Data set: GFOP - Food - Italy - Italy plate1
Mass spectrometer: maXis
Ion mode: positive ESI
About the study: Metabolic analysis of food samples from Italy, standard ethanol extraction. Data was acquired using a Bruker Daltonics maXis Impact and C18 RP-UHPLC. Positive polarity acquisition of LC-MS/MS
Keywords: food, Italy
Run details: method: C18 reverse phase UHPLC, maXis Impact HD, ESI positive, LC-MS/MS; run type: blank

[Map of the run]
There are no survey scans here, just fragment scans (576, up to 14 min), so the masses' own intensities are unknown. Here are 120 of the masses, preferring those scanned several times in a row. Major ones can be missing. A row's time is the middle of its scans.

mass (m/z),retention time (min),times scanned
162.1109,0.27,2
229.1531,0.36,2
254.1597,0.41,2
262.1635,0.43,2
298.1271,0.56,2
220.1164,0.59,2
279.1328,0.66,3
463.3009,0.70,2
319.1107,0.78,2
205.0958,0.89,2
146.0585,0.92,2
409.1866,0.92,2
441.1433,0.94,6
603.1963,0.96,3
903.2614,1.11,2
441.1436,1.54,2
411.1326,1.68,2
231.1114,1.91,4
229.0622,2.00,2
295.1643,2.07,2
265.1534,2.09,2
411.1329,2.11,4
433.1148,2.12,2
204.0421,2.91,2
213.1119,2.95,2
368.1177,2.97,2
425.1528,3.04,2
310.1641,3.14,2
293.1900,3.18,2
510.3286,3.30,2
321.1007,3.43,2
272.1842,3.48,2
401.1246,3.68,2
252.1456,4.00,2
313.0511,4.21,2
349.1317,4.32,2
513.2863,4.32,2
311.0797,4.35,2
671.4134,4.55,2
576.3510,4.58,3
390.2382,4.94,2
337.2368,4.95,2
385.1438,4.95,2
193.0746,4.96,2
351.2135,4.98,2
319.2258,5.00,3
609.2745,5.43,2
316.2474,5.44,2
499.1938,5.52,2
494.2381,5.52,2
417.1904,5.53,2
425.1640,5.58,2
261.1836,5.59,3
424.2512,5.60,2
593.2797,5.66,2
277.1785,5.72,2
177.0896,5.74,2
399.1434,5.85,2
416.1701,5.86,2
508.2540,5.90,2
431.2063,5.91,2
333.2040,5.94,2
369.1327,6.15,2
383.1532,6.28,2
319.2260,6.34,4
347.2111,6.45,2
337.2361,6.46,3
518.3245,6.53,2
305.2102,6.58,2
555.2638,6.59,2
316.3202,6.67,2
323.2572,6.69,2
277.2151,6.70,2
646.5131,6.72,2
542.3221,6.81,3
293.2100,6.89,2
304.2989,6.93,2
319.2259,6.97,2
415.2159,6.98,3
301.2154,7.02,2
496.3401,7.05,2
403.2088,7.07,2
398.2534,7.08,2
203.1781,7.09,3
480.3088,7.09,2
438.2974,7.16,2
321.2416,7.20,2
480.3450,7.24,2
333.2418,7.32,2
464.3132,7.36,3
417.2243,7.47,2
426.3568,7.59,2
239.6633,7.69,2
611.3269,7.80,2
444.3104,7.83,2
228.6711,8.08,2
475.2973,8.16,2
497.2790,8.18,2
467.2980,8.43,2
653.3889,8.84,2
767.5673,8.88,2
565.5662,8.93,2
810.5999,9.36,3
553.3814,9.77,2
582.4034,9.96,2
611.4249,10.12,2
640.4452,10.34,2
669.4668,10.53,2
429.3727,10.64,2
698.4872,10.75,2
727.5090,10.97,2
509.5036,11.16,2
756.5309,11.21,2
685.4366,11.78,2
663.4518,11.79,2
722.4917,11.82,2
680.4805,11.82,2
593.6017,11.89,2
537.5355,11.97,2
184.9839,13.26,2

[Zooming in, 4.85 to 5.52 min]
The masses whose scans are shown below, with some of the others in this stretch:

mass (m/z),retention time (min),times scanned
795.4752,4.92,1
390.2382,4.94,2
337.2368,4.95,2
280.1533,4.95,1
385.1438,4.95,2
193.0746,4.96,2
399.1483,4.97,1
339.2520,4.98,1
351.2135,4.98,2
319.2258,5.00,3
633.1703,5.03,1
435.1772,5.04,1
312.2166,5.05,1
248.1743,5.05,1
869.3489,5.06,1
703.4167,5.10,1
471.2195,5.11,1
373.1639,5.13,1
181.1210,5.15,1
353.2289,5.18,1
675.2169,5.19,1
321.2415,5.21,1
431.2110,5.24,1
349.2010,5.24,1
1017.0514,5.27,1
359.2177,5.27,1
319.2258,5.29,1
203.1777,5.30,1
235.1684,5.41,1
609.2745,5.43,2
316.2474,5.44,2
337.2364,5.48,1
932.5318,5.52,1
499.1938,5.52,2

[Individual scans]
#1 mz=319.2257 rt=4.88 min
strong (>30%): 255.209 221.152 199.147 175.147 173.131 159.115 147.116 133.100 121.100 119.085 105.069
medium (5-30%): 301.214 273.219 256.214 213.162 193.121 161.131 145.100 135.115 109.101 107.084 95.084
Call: Fragment formulas: 255.209 C19H27+, 175.147 C13H19+. Ion formula C20H31O3+; adduct and structure open.

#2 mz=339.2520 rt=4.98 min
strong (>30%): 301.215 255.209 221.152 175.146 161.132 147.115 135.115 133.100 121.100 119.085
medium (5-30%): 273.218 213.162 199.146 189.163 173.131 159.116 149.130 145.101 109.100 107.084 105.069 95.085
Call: Assigned ions: 255.209 C19H27+, 221.152 C14H21O2+, 175.146 C13H19+, 147.115 C11H15+, 133.100 C10H13+, 119.085 C9H11+. Likely formula C20H34O4 ([M+H]+, ion C20H35O4+).

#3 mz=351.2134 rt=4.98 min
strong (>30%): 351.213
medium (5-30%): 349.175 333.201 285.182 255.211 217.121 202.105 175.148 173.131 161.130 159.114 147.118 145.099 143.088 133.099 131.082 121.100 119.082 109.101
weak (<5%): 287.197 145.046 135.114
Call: Assigned product ions: 333.201 C20H29O4+, 173.131 C13H17+. Likely formula C20H30O5 ([M+H]+, ion C20H31O5+).

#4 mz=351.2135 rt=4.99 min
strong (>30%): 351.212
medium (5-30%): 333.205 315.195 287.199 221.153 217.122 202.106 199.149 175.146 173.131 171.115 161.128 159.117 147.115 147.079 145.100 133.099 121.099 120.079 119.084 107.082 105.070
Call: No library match. Formula: undetermined. Neutral losses: CH2O2 + H2O to 287.199.

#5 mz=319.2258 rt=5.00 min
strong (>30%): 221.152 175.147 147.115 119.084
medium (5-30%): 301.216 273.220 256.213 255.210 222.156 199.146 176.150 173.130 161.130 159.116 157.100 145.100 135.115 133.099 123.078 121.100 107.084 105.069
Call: Peaks explained: 221.152 C14H21O2+, 175.147 C13H19+, 147.115 C11H15+, 119.084 C9H11+. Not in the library, but it fragments like Cupressicacid (C=CC(C)(O)CCC1C(=C)CCC2C(C)(C(=O)O)CCCC12C) offset by -2.0157 = -H2. (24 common, 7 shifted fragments) Formula C20H30O3, [M+H]+. The scaffold is a hypothesis.

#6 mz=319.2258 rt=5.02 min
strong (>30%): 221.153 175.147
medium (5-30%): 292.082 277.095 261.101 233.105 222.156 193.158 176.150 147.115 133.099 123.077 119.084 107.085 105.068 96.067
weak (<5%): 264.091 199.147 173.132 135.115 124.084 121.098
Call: Assigned product ions: 221.153 C14H21O2+, 175.147 C13H19+, 119.084 C9H11+. Ion formula C20H31O3+; adduct and structure open.

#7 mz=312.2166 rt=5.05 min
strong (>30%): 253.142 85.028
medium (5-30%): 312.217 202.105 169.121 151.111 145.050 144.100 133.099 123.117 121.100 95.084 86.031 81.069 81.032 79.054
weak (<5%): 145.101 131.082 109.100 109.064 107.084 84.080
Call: Fragments: 253.142 C14H21O4+, 85.028 C4H5O2+. Fragments are those of a acylcarnitine. Mass fits CAR 10:2, C17H29NO4, as [M+H]+.

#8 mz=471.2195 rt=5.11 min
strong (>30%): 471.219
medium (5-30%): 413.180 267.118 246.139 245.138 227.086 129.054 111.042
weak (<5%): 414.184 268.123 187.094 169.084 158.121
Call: Peaks explained: 245.138 C12H21O5+, 227.086 C9H16NaO5+, 129.054 C6H9O3+. Likely formula C21H36O10 ([M+Na]+, ion C21H36NaO10+).

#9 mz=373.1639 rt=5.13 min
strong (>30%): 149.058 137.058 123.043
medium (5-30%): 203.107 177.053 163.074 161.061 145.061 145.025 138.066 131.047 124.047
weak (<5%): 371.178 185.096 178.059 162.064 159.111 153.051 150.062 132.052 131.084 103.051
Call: Fragments: 163.074 C10H11O2+, 149.058 C9H9O2+, 137.058 C8H9O2+, 123.043 C7H7O2+. Likely formula C21H24O6 ([M+H]+, ion C21H25O6+).

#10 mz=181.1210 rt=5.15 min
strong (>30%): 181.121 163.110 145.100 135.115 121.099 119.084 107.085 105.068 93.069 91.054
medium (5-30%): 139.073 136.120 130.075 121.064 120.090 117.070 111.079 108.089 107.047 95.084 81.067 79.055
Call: Neutral losses: H2O (water) to 163.110, CH2O2 (formic acid (or H2O + CO)) to 135.115, C3H6O2 (methyl acetate or propionic acid) to 107.085. Level 3: C11H16O2 | [M+H]+ | Dihydroactinidiolide or isomer | CC1(C)CCCC2(C)OC(=O)C=C12. Class: Organoheterocyclic compounds / Benzofurans.

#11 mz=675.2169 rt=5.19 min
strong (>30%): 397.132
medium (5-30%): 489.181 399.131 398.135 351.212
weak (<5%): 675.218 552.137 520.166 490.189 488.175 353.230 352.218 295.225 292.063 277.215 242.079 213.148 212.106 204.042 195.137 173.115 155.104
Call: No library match. Tentative formulas, best first: C23H39N4O19+ 0.09.

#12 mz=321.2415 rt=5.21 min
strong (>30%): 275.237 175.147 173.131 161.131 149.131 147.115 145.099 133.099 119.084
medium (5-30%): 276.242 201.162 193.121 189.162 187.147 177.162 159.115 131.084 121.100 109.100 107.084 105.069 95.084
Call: Fragment formulas: 173.131 C13H17+, 147.115 C11H15+. Ion formula C20H33O3+; adduct and structure open.

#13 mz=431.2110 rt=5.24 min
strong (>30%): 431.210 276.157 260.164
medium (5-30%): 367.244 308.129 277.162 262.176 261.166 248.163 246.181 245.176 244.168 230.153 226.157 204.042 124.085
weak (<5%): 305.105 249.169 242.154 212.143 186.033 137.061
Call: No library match. Tentative formulas, best first: C18H31N4O8+ 0.08; C22H31N4O3S+ 0.08.

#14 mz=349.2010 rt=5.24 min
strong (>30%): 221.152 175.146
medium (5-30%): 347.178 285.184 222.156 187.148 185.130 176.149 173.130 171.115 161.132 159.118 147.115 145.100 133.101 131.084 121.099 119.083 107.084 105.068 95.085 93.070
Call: Likely formula C20H28O5 ([M+H]+, ion C20H29O5+).
Candidates for C20H28O5 [M+H]+, with the chance of each: C=C1CCC2C(C)(C(=O)O)CCCC2(C)C1CC=C1C(=O)OCC1O (0.26) | something else (0.74)

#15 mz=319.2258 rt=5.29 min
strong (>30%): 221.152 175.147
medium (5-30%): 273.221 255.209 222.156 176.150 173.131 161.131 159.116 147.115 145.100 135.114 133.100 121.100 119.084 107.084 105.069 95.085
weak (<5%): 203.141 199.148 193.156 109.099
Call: Assigned product ions: 221.152 C14H21O2+, 175.147 C13H19+, 147.115 C11H15+, 133.100 C10H13+, 121.100 C9H13+, 119.084 C9H11+. Ion formula C20H31O3+; adduct and structure open.

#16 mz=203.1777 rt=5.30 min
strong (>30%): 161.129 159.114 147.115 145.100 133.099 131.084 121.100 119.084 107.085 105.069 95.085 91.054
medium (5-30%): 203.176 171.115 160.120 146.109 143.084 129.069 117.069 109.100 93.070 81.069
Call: Fragments: 161.129 C12H17+, 147.115 C11H15+, 145.100 C11H13+, 133.099 C10H13+, 119.084 C9H11+, 105.069 C8H9+. Ion formula C15H23+; adduct and structure open.

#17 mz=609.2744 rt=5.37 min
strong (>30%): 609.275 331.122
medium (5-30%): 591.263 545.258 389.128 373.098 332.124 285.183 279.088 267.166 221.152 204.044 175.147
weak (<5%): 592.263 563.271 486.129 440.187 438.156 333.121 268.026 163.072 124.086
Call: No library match. Tentative formulas, best first: C28H41N4O11+ 0.20; C40H37N2O4+ 0.15; C33H41N2O9+ 0.10. Neutral losses: H2O to 591.263.

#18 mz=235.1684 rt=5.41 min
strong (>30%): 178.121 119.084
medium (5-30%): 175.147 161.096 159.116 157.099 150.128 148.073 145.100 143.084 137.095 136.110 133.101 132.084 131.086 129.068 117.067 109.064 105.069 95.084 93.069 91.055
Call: Assigned product ions: 159.116 C12H15+, 145.100 C11H13+, 133.101 C10H13+, 119.084 C9H11+, 105.069 C8H9+, 93.069 C7H9+. Ion formula C15H23O2+; adduct and structure open.

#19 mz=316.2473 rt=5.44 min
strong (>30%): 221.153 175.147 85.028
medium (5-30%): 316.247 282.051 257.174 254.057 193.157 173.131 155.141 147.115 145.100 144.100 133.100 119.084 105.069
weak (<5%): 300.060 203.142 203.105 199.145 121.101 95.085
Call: Peaks explained: 221.153 C14H21O2+, 85.028 C4H5O2+. CAR 10:0, C17H33NO4, [M+H]+; acylcarnitine by its class-specific fragments.

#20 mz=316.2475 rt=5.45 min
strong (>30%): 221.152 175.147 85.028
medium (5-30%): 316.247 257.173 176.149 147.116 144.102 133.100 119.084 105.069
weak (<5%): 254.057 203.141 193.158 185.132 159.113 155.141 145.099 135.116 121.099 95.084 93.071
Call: Fragment formulas: 221.152 C14H21O2+, 119.084 C9H11+, 85.028 C4H5O2+. Ion formula C17H34NO4+; adduct and structure open.

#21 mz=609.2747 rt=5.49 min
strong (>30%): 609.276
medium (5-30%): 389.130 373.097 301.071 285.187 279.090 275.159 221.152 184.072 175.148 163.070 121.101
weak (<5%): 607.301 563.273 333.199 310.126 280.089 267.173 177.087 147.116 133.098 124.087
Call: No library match. Tentative formulas, best first: C28H41N4O11+ 0.19. Fragments with one fitting formula: 147.116 C11H15+, 121.101 C9H13+.

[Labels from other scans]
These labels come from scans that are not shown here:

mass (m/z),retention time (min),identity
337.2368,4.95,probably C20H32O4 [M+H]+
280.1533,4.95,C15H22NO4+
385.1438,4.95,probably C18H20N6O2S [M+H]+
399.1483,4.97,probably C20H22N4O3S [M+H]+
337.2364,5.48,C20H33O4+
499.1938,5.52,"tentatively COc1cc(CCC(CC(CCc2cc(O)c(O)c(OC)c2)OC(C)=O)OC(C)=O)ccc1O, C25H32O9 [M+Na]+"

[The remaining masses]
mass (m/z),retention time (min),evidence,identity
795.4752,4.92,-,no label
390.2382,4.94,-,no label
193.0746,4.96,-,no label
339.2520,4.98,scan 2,probably C20H34O4 [M+H]+
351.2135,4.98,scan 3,probably C20H30O5 [M+H]+
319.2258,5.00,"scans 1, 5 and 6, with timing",probably [M+H-H2O]+ of the molecule that gives 337.2368 (C20H32O4)
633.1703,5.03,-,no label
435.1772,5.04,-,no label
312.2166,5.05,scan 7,"CAR 10:2, C17H29NO4 [M+H]+"
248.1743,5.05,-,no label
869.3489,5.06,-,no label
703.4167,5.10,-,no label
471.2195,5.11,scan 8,probably C21H36O10 [M+Na]+
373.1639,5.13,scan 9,probably C21H24O6 [M+H]+
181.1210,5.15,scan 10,"tentatively Dihydroactinidiolide or an isomer, C11H16O2 [M+H]+"
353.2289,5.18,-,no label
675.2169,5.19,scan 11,no label
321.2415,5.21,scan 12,C20H33O3+
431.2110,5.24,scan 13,no label
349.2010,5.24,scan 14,probably C20H28O5 [M+H]+
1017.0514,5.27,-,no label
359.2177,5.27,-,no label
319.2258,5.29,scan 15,C20H31O3+
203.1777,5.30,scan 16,C15H23+
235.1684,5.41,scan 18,C15H23O2+
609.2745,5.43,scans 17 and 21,no label
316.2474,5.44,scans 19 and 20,"CAR 10:0, C17H33NO4 [M+H]+"
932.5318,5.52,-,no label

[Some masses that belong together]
- At 4.95 min, 2 masses probably come from one molecule, C20H32O4: 337.2368 [M+H]+ and 319.2258 [M+H-H2O]+.